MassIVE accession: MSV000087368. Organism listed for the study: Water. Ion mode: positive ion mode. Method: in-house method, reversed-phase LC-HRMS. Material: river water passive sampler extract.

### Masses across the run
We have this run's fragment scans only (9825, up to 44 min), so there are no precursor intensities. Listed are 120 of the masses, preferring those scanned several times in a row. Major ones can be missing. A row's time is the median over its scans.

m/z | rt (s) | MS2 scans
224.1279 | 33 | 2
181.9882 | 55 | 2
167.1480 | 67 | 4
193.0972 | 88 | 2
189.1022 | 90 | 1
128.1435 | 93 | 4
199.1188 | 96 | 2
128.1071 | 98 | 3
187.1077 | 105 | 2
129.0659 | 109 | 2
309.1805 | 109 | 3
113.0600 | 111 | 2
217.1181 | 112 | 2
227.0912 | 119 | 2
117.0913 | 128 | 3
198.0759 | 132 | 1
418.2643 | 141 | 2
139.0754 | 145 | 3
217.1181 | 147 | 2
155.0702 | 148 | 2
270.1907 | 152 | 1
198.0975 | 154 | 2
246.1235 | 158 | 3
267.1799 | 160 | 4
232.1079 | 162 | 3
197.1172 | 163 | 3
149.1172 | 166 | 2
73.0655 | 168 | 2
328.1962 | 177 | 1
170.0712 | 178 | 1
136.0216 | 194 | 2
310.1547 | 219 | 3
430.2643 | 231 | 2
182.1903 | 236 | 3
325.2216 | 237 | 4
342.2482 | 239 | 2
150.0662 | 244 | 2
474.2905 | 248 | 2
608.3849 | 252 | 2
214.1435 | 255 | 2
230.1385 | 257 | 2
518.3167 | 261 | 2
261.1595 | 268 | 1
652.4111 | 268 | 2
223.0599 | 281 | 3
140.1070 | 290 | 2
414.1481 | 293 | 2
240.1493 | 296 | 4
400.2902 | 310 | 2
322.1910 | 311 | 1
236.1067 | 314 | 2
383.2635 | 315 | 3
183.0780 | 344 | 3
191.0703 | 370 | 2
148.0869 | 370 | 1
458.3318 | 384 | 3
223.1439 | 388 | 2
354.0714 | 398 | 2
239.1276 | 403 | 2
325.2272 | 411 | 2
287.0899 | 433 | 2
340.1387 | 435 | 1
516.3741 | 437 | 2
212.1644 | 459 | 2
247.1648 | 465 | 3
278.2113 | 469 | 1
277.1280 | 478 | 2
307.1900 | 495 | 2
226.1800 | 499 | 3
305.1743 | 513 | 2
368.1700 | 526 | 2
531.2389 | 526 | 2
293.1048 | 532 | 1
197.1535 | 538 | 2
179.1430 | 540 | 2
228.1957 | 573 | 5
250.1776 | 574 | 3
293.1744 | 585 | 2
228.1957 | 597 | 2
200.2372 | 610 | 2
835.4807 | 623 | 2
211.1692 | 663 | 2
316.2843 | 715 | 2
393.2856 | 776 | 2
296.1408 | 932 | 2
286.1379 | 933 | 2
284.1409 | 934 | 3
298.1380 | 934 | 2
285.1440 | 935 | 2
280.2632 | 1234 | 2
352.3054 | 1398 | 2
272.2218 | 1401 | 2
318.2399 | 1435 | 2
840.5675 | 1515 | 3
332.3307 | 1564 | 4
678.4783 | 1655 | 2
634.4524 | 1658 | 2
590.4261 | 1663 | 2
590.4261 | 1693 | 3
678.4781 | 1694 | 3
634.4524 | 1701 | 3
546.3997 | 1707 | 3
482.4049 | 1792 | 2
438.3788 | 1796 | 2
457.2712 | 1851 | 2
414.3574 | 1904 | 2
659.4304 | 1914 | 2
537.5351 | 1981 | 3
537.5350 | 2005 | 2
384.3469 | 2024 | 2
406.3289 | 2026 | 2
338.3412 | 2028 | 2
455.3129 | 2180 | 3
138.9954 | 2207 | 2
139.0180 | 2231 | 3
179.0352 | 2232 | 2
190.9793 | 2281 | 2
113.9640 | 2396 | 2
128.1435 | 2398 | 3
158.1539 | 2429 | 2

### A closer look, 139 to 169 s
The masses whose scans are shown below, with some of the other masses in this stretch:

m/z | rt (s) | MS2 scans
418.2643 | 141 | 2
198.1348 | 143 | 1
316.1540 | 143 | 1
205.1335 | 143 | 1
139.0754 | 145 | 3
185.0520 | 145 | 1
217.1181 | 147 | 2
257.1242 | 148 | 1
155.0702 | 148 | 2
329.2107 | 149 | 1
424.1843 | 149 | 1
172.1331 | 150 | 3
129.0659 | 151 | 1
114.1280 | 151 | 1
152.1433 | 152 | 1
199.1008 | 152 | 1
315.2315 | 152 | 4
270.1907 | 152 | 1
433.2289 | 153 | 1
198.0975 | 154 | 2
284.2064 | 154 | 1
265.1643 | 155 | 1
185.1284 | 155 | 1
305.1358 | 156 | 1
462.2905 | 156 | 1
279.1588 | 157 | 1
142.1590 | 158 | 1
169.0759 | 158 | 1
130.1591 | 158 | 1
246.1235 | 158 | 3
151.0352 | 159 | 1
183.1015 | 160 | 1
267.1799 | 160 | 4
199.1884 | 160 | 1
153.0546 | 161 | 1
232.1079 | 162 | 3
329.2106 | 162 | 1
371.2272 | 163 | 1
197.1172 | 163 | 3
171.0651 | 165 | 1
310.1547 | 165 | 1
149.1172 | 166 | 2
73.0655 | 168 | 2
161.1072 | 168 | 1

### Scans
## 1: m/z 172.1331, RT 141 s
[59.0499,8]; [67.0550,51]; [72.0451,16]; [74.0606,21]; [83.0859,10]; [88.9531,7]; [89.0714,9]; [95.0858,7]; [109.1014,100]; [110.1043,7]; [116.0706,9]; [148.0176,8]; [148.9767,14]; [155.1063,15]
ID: Composition C9H18NO2+; not identified further.
Annotated peaks: 155.1063: C9H15O2+; 109.1014: C8H13+; 95.0858: C7H11+; 83.0859: C6H11+; 67.0550: C5H7+; 59.0499: C3H7O+

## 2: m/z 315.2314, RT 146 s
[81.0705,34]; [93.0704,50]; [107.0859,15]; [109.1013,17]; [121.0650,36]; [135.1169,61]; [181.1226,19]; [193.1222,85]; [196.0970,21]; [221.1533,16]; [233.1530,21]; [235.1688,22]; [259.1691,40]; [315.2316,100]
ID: Likely formula C21H30O2 ([M+H]+, ion C21H31O2+).
Annotated peaks: 315.2316: C21H31O2+ precursor; 259.1691: C17H23O2+; 235.1688: C15H23O2+; 233.1530: C15H21O2+; 221.1533: C14H21O2+; 193.1222: C12H17O2+; 181.1226: C11H17O2+; 135.1169: C10H15+; 121.0650: C8H9O+; 109.1013: C8H13+; 107.0859: C8H11+; 93.0704: C7H9+; 81.0705: C6H9+
Possible structures for C21H30O2 [M+H]+ (probability): 0.21 delta9-Tetrahydrocannabinol, CCCCCc1cc(O)c2c(c1)OC(C)(C)C1CCC(C)=CC21; 0.19 Cannabidiol, C=C(C)C1CCC(C)=CC1c1c(O)cc(CCCCC)cc1O; 0.04 Isotetrahydrocannabinol, C=C(C)C1CCC2(C)CC1c1c(O)cc(CCCCC)cc1O2; 0.04 C=C(C)C1CCC=C(C)C1c1c(O)cc(CCCCC)cc1O; 0.04 CC=CC1CCC(C)=CC1c1c(O)cc(CCCCC)cc1O; 0.48 none of these

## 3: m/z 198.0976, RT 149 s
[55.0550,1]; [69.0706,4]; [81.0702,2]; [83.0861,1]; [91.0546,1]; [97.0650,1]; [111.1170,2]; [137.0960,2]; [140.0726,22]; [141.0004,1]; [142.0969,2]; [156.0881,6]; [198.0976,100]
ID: Losses from the precursor: C2H2O to 156.0881.

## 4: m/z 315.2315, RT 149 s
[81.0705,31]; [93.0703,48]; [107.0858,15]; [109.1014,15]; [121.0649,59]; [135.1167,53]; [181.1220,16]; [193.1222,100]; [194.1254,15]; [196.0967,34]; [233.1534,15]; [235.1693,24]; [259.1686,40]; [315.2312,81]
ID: Likely formula C21H30O2 ([M+H]+, ion C21H31O2+).
Annotated peaks: 315.2312: C21H31O2+ precursor; 259.1686: C17H23O2+; 235.1693: C15H23O2+; 233.1534: C15H21O2+; 193.1222: C12H17O2+; 181.1220: C11H17O2+; 135.1167: C10H15+; 121.0649: C8H9O+; 109.1014: C8H13+; 107.0858: C8H11+; 93.0703: C7H9+; 81.0705: C6H9+
Possible structures for C21H30O2 [M+H]+ (probability): 0.20 delta9-Tetrahydrocannabinol, CCCCCc1cc(O)c2c(c1)OC(C)(C)C1CCC(C)=CC21; 0.19 Cannabidiol, C=C(C)C1CCC(C)=CC1c1c(O)cc(CCCCC)cc1O; 0.04 Isotetrahydrocannabinol, C=C(C)C1CCC2(C)CC1c1c(O)cc(CCCCC)cc1O2; 0.04 C=C(C)C1CCC=C(C)C1c1c(O)cc(CCCCC)cc1O; 0.04 CC=CC1CCC(C)=CC1c1c(O)cc(CCCCC)cc1O; 0.49 none of these

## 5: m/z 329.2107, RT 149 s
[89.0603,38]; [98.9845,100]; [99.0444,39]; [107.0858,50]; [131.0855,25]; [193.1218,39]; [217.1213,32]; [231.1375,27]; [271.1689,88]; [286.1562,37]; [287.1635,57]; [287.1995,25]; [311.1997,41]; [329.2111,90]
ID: Likely formula C21H28O3 ([M+H]+, ion C21H29O3+). Likely class: Benzopyrans.
Annotated peaks: 329.2111: C21H29O3+ precursor; 311.1997: C21H27O2+; 287.1635: C18H23O3+; 286.1562: C18H22O3+•; 271.1689: C18H23O2+; 231.1375: C15H19O2+; 193.1218: C12H17O2+; 131.0855: C10H11+; 107.0858: C8H11+; 99.0444: C5H7O2+
Possible structures for C21H28O3 [M+H]+ (probability): 0.08 CCCCCc1cc(O)c2c(c1)OC(C)(C)C1=C2C(=O)C(C)CC1; 0.08 CCCCCc1cc(O)c2c(c1)OC(C)(C)C1=C2CC(C)CC1=O; 0.84 none of these

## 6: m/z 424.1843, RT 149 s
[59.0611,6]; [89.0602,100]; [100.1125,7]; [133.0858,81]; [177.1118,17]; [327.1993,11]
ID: [M+NH4]+ of C14H30O11S; best candidate, uncertain: O=S(=O)(O)OCCOCCOCCOCCOCCOCCOCCO. Likely class: Organic sulfuric acids and derivatives.
Annotated peaks: 177.1118: C8H17O4+; 133.0858: C6H13O3+; 89.0602: C4H9O2+
Possible structures for C14H30O11S [M+NH4]+ (probability): 0.66 O=S(=O)(O)OCCOCCOCCOCCOCCOCCOCCO; 0.34 none of these

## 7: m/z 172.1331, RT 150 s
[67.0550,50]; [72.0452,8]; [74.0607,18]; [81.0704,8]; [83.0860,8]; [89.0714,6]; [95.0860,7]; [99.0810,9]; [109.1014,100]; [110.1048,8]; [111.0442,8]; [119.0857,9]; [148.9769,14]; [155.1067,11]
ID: Composition C9H18NO2+; not identified further.
Annotated peaks: 155.1067: C9H15O2+; 119.0857: C9H11+; 109.1014: C8H13+; 99.0810: C6H11O+; 95.0860: C7H11+; 83.0860: C6H11+; 81.0704: C6H9+; 67.0550: C5H7+

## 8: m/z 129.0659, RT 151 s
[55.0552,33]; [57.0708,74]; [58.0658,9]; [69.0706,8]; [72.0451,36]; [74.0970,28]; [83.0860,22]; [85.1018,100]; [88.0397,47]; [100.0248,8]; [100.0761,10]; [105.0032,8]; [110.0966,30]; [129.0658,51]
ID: By mass alone: 88.0397 C3H6NO2+.

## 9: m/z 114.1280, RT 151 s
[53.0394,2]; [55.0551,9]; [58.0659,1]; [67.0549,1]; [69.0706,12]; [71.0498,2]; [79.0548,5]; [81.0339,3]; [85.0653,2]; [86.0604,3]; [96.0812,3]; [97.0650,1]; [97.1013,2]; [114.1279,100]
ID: Likely formula C7H15N ([M+H]+, ion C7H16N+).
Annotated peaks: 114.1279: C7H16N+ precursor; 97.1013: C7H13+; 69.0706: C5H9+; 58.0659: C3H8N+; 55.0551: C4H7+; 53.0394: C4H5+
Possible structures for C7H15N [M+H]+ (probability): 0.06 Azocane, C1CCCNCCC1; 0.05 2,6-Dimethylpiperidine, CC1CCCC(C)N1; 0.05 2-ethylpiperidine, CCC1CCCCN1; 0.04 2,4-dimethylpiperidine, CC1CCNC(C)C1; 0.80 none of these

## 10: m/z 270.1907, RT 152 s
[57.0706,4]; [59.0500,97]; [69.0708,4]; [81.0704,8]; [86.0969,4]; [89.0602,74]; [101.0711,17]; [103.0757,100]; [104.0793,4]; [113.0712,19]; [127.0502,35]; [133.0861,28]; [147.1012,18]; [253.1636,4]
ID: [M+NH4]+ of C11H24O6, probably 2,5,8,11,14-Pentaoxahexadecan-16-ol, COCCOCCOCCOCCOCCO.
Annotated peaks: 147.1012: C7H15O3+ from *CCOCCOCCOC; 133.0861: C6H13O3+; 103.0757: C5H11O2+ from *CCOCCOC; 89.0602: C4H9O2+; 81.0704: C6H9+; 69.0708: C5H9+; 59.0500: C3H7O+
Possible structures for C11H24O6 [M+NH4]+ (probability): 0.85 2,5,8,11,14-Pentaoxahexadecan-16-ol, COCCOCCOCCOCCOCCO; 0.15 none of these

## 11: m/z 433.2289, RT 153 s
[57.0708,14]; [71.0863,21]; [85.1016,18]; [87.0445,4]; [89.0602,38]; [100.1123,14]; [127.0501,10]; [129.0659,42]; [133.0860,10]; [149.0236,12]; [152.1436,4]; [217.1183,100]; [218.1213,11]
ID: Possibly a dimer of the ion at 217.1183. By mass alone: 133.0860 C6H13O3+, 129.0659 C5H9N2O2+, 127.0501 C5H7N2O2+, 100.1123 C6H14N+, 85.1016 C6H13+.

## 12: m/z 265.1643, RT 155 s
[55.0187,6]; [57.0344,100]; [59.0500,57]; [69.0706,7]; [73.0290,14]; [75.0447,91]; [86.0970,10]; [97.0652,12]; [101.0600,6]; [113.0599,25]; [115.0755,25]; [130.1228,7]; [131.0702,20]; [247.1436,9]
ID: By mass alone: 131.0702 C6H11O3+, 130.1228 C7H16NO+, 115.0755 C6H11O2+, 101.0600 C5H9O2+, 97.0652 C6H9O+.

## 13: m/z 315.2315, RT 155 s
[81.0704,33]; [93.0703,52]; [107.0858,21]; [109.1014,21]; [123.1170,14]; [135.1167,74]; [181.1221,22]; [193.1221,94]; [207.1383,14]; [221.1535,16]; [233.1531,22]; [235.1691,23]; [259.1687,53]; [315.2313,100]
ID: Likely formula C21H30O2 ([M+H]+, ion C21H31O2+).
Annotated peaks: 315.2313: C21H31O2+ precursor; 259.1687: C17H23O2+; 235.1691: C15H23O2+; 233.1531: C15H21O2+; 221.1535: C14H21O2+; 207.1383: C13H19O2+; 193.1221: C12H17O2+; 181.1221: C11H17O2+; 135.1167: C10H15+; 123.1170: C9H15+; 109.1014: C8H13+; 107.0858: C8H11+; 93.0703: C7H9+; 81.0704: C6H9+
Possible structures for C21H30O2 [M+H]+ (probability): 0.21 delta9-Tetrahydrocannabinol, CCCCCc1cc(O)c2c(c1)OC(C)(C)C1CCC(C)=CC21; 0.19 Cannabidiol, C=C(C)C1CCC(C)=CC1c1c(O)cc(CCCCC)cc1O; 0.04 Isotetrahydrocannabinol, C=C(C)C1CCC2(C)CC1c1c(O)cc(CCCCC)cc1O2; 0.04 C=C(C)C1CCC=C(C)C1c1c(O)cc(CCCCC)cc1O; 0.04 CC=CC1CCC(C)=CC1c1c(O)cc(CCCCC)cc1O; 0.48 none of these

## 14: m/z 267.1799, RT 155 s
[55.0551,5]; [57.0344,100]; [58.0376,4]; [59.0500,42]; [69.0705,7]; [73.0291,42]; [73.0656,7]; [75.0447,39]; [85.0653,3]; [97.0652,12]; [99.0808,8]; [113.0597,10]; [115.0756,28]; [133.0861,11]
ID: Likely formula C12H26O6 ([M+H]+, ion C12H27O6+).
Annotated peaks: 133.0861: C6H13O3+; 115.0756: C6H11O2+; 113.0597: C6H9O2+; 99.0808: C6H11O+; 97.0652: C6H9O+; 75.0447: C3H7O2+; 73.0656: C4H9O+; 73.0291: C3H5O2+; 69.0705: C5H9+; 59.0500: C3H7O+; 57.0344: C3H5O+; 55.0551: C4H7+
Possible structures for C12H26O6 [M+H]+ (probability): 0.09 1-[2,3-bis(2-hydroxypropoxy)propoxy]propan-2-ol, CC(O)COCC(COCC(C)O)OCC(C)O; 0.06 3-[2,3-bis(3-hydroxypropoxy)propoxy]propan-1-ol, OCCCOCC(COCCCO)OCCCO; 0.85 none of these

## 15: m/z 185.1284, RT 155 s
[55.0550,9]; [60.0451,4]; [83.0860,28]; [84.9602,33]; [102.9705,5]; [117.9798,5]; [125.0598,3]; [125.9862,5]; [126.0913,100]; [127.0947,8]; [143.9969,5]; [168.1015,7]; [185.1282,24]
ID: Likely formula C9H16N2O2 ([M+H]+, ion C9H17N2O2+).
Annotated peaks: 185.1282: C9H17N2O2+ precursor; 168.1015: C9H14NO2+; 126.0913: C7H12NO+; 83.0860: C6H11+; 55.0550: C4H7+

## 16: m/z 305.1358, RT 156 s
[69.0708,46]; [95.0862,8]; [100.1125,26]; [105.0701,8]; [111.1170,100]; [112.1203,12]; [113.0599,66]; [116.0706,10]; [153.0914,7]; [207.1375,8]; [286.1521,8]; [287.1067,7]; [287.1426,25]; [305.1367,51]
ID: Comes out with scan 14, and the two masses fit one molecule, C12H26O6, as [M+H]+ there and [M+K]+ here. That would make the ion C12H26KO6+.
Annotated peaks: 305.1367: C12H26KO6+ precursor; 153.0914: C9H13O2+; 113.0599: C6H9O2+; 111.1170: C8H15+; 105.0701: C8H9+; 95.0862: C7H11+; 69.0708: C5H9+

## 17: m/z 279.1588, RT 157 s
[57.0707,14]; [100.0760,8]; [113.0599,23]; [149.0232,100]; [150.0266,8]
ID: Likely formula C16H22O4 ([M+H]+, ion C16H23O4+). Likely class: Benzene and substituted derivatives.
Annotated peaks: 149.0232: C8H5O3+; 113.0599: C6H9O2+; 57.0707: C4H9+

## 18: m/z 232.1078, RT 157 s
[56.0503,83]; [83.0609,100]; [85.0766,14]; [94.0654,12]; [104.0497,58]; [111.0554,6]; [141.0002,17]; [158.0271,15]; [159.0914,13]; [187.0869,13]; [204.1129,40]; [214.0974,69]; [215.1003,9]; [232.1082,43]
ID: [M+H]+ of C12H13N3O2, probably 4-Formylaminoantipyrine, Cc1c(NC=O)c(=O)n(-c2ccccc2)n1C.
Annotated peaks: 232.1082: C12H14N3O2+ precursor; 214.0974: C12H12N3O+; 204.1129: C11H14N3O+; 187.0869: C11H11N2O+; 159.0914: C10H11N2+; 111.0554: C5H7N2O+; 104.0497: C7H6N+; 94.0654: C6H8N+; 85.0766: C4H9N2+; 83.0609: C4H7N2+; 56.0503: C3H6N+
Possible structures for C12H13N3O2 [M+H]+ (probability): 0.83 4-Formylaminoantipyrine, Cc1c(NC=O)c(=O)n(-c2ccccc2)n1C; 0.17 none of these

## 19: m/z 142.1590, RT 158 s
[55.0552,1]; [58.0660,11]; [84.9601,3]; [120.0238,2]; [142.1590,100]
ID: Ion formula probably C9H20N+. This spectrum alone may not be enough to confirm it.
Annotated peaks: 142.1590: C9H20N+ precursor; 58.0660: C3H8N+; 55.0552: C4H7+

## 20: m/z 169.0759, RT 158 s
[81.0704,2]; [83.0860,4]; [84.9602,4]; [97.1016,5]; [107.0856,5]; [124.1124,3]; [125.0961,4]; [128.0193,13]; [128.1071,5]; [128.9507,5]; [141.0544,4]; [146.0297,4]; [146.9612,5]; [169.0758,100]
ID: Unassigned.

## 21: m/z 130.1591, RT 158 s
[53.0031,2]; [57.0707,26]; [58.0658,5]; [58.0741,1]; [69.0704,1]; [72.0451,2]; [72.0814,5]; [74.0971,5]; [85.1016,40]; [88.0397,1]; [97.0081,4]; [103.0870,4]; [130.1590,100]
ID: Composition C8H20N+; not identified further. Likely class: Organonitrogen compounds.
Annotated peaks: 130.1590: C8H20N+ precursor; 85.1016: C6H13+; 74.0971: C4H12N+; 72.0814: C4H10N+; 58.0658: C3H8N+; 57.0707: C4H9+

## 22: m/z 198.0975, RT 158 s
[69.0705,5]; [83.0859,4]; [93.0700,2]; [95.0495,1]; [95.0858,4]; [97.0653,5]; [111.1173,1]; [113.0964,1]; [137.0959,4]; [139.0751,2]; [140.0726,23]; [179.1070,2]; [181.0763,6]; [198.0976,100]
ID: No confident match or formula.

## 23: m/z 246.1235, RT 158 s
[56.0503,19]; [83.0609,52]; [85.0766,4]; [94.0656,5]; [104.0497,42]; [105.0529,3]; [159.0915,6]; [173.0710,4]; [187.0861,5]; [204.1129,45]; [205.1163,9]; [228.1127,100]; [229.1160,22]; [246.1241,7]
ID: Level 2: 4-Acetamidoantipyrine | C13H15N3O2 | [M+H]+ | CC(=O)Nc1c(C)n(C)n(-c2ccccc2)c1=O.
Annotated peaks: 246.1241: C13H16N3O2+ precursor; 228.1127: C13H14N3O+; 204.1129: C11H14N3O+; 187.0861: C11H11N2O+ from *c1c(C)n(C)n(-c2ccccc2)c1=O; 173.0710: C10H9N2O+; 159.0915: C10H11N2+; 104.0497: C7H6N+; 94.0656: C6H8N+; 85.0766: C4H9N2+; 83.0609: C4H7N2+; 56.0503: C3H6N+

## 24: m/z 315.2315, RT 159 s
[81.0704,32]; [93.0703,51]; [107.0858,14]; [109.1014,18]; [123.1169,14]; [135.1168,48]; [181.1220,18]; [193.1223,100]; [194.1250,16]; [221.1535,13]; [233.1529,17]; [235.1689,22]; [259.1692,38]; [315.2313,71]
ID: Likely formula C21H30O2 ([M+H]+, ion C21H31O2+).
Annotated peaks: 315.2313: C21H31O2+ precursor; 259.1692: C17H23O2+; 235.1689: C15H23O2+; 233.1529: C15H21O2+; 221.1535: C14H21O2+; 193.1223: C12H17O2+; 181.1220: C11H17O2+; 135.1168: C10H15+; 123.1169: C9H15+; 109.1014: C8H13+; 107.0858: C8H11+; 93.0703: C7H9+; 81.0704: C6H9+
Possible structures for C21H30O2 [M+H]+ (probability): 0.21 delta9-Tetrahydrocannabinol, CCCCCc1cc(O)c2c(c1)OC(C)(C)C1CCC(C)=CC21; 0.19 Cannabidiol, C=C(C)C1CCC(C)=CC1c1c(O)cc(CCCCC)cc1O; 0.04 Isotetrahydrocannabinol, C=C(C)C1CCC2(C)CC1c1c(O)cc(CCCCC)cc1O2; 0.04 C=C(C)C1CCC=C(C)C1c1c(O)cc(CCCCC)cc1O; 0.04 CC=CC1CCC(C)=CC1c1c(O)cc(CCCCC)cc1O; 0.48 none of these

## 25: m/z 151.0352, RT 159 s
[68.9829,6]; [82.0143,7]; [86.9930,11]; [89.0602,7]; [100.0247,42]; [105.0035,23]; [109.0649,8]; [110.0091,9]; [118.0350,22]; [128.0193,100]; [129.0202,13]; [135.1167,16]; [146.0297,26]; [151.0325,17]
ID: Likely magnesium adduct ion: MgC5H7N2O2+.

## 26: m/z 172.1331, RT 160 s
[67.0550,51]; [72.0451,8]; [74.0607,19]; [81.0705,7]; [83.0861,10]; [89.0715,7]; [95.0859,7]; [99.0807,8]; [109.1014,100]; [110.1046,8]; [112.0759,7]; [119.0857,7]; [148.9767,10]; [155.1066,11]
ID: Composition C9H18NO2+; not identified further.
Annotated peaks: 155.1066: C9H15O2+; 119.0857: C9H11+; 109.1014: C8H13+; 99.0807: C6H11O+; 95.0859: C7H11+; 83.0861: C6H11+; 81.0705: C6H9+; 67.0550: C5H7+

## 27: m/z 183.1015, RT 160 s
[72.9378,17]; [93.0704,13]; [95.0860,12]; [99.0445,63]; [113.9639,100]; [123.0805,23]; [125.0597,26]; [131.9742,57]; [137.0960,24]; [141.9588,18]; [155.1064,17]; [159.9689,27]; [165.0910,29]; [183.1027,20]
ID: Likely formula C10H14O3 ([M+H]+, ion C10H15O3+).
Annotated peaks: 183.1027: C10H15O3+ precursor; 165.0910: C10H13O2+; 155.1064: C9H15O2+; 137.0960: C9H13O+; 125.0597: C7H9O2+; 123.0805: C8H11O+; 99.0445: C5H7O2+; 95.0860: C7H11+; 93.0704: C7H9+

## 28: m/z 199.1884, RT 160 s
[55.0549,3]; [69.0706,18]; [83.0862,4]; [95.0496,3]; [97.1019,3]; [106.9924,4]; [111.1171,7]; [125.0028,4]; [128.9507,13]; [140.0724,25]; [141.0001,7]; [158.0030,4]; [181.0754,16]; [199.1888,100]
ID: Unassigned.

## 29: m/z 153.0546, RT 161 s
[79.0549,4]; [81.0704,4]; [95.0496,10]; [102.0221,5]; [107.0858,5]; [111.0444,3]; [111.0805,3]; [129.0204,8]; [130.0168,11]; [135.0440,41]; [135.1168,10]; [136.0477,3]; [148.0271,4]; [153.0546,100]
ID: Likely formula C8H8O3 ([M+H]+, ion C8H9O3+).
Annotated peaks: 153.0546: C8H9O3+ precursor; 135.0440: C8H7O2+; 111.0444: C6H7O2+; 95.0496: C6H7O+; 81.0704: C6H9+; 79.0549: C6H7+

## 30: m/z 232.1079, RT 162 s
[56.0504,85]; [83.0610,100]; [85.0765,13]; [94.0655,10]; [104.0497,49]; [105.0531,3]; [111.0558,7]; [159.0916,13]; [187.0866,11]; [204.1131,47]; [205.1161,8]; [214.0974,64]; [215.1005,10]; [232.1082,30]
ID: [M+H]+ of C12H13N3O2, probably 4-Formylaminoantipyrine, Cc1c(NC=O)c(=O)n(-c2ccccc2)n1C.
Annotated peaks: 232.1082: C12H14N3O2+ precursor; 214.0974: C12H12N3O+; 204.1131: C11H14N3O+; 187.0866: C11H11N2O+; 159.0916: C10H11N2+; 111.0558: C5H7N2O+; 104.0497: C7H6N+; 94.0655: C6H8N+; 85.0765: C4H9N2+; 83.0610: C4H7N2+; 56.0504: C3H6N+
Possible structures for C12H13N3O2 [M+H]+ (probability): 0.83 4-Formylaminoantipyrine, Cc1c(NC=O)c(=O)n(-c2ccccc2)n1C; 0.17 none of these

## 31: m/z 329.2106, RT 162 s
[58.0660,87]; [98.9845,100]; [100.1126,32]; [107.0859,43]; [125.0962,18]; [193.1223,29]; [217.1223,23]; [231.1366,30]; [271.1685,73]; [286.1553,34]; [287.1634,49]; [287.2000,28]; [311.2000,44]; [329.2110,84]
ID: Likely formula C21H28O3 ([M+H]+, ion C21H29O3+).
Annotated peaks: 329.2110: C21H29O3+ precursor; 311.2000: C21H27O2+; 287.2000: C19H27O2+; 287.1634: C18H23O3+; 271.1685: C18H23O2+; 217.1223: C14H17O2+; 193.1223: C12H17O2+; 125.0962: C8H13O+; 107.0859: C8H11+
Possible structures for C21H28O3 [M+H]+ (probability): 0.08 CCCCCc1cc(O)c2c(c1)OC(C)(C)C1=C2C(=O)C(C)CC1; 0.08 CCCCCc1cc(O)c2c(c1)OC(C)(C)C1=C2CC(C)CC1=O; 0.84 none of these

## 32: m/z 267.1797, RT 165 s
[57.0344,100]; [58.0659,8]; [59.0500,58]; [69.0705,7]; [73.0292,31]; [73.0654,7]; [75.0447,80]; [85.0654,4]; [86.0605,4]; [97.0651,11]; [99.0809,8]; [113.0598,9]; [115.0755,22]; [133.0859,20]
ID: Likely formula C12H26O6 ([M+H]+, ion C12H27O6+).
Annotated peaks: 133.0859: C6H13O3+; 115.0755: C6H11O2+; 113.0598: C6H9O2+; 99.0809: C6H11O+; 97.0651: C6H9O+; 75.0447: C3H7O2+; 73.0654: C4H9O+; 73.0292: C3H5O2+; 69.0705: C5H9+; 59.0500: C3H7O+; 57.0344: C3H5O+
Possible structures for C12H26O6 [M+H]+ (probability): 0.09 1-[2,3-bis(2-hydroxypropoxy)propoxy]propan-2-ol, CC(O)COCC(COCC(C)O)OCC(C)O; 0.06 3-[2,3-bis(3-hydroxypropoxy)propoxy]propan-1-ol, OCCCOCC(COCCCO)OCCCO; 0.85 none of these

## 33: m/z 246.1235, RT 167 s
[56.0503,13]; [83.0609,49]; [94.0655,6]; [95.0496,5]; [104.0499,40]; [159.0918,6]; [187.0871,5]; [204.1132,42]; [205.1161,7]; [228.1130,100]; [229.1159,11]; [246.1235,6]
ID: [M+H]+, C13H15N3O2, c1(NC(C)=O)c(C)n(C)n(-c2ccccc2)c1=O, 4-Acetamidoantipyrine [level 2].
Annotated peaks: 246.1235: C13H16N3O2+ precursor; 228.1130: C13H14N3O+; 204.1132: C11H14N3O+; 187.0871: C11H11N2O+ from *c1c(C)n(C)n(-c2ccccc2)c1=O; 159.0918: C10H11N2+; 104.0499: C7H6N+; 95.0496: C6H7O+; 94.0655: C6H8N+; 83.0609: C4H7N2+; 56.0503: C3H6N+

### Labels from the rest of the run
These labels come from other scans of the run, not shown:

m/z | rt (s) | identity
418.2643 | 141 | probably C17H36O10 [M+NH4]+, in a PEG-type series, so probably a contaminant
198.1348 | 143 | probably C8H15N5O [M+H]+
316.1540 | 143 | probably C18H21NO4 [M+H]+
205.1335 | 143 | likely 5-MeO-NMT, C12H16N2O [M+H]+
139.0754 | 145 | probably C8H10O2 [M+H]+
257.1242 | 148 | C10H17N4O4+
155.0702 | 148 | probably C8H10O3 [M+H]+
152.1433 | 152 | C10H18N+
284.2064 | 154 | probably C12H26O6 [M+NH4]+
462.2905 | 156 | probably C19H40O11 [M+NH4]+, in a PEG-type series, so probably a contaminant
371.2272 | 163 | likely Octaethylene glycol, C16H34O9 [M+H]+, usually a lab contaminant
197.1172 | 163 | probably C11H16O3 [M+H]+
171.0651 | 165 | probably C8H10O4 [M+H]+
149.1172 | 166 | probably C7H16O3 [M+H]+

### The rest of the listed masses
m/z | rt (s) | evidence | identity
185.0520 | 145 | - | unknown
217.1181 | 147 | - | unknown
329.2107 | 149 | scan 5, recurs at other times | probably C21H28O3 [M+H]+ (perhaps background, or a peak's tail)
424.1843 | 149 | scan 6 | tentatively O=S(=O)(O)OCCOCCOCCOCCOCCOCCOCCO, C14H30O11S [M+NH4]+, usually a lab contaminant
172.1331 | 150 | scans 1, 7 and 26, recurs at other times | C9H18NO2+ (perhaps background, or a peak's tail)
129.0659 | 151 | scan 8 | unknown
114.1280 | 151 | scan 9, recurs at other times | probably C7H15N [M+H]+ (perhaps background, or a peak's tail)
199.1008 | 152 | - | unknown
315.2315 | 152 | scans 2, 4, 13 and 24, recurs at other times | probably C21H30O2 [M+H]+ (perhaps background, or a peak's tail)
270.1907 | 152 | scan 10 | likely 2,5,8,11,14-Pentaoxahexadecan-16-ol, C11H24O6 [M+NH4]+, usually a lab contaminant
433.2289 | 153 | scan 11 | unknown
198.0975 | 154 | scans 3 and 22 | unknown
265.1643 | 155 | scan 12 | unknown
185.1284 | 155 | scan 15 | probably C9H16N2O2 [M+H]+
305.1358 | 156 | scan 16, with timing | probably [M+K]+ of the molecule that gives 267.1799 (C12H26O6)
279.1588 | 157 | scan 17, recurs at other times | probably C16H22O4 [M+H]+ (perhaps background, or a peak's tail)
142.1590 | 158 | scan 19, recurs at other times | tentatively C9H20N+ (perhaps background, or a peak's tail)
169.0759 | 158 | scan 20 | unknown
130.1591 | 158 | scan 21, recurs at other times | C8H20N+ (perhaps background, or a peak's tail)
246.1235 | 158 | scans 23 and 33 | putatively 4-Acetamidoantipyrine, C13H15N3O2 [M+H]+
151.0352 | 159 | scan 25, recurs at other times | probably a magnesium adduct ion (perhaps background, or a peak's tail)
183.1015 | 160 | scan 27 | probably C10H14O3 [M+H]+
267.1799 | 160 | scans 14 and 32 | probably C12H26O6 [M+H]+
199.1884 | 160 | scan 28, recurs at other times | unknown (perhaps background, or a peak's tail)
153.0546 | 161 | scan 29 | probably C8H8O3 [M+H]+
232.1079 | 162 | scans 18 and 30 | likely 4-Formylaminoantipyrine, C12H13N3O2 [M+H]+
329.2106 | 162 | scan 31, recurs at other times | probably C21H28O3 [M+H]+ (perhaps background, or a peak's tail)
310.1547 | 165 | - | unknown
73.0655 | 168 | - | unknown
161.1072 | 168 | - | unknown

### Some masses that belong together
- At 160 s, 2 masses probably come from one molecule, C12H26O6: 267.1799 [M+H]+ and 305.1358 [M+K]+.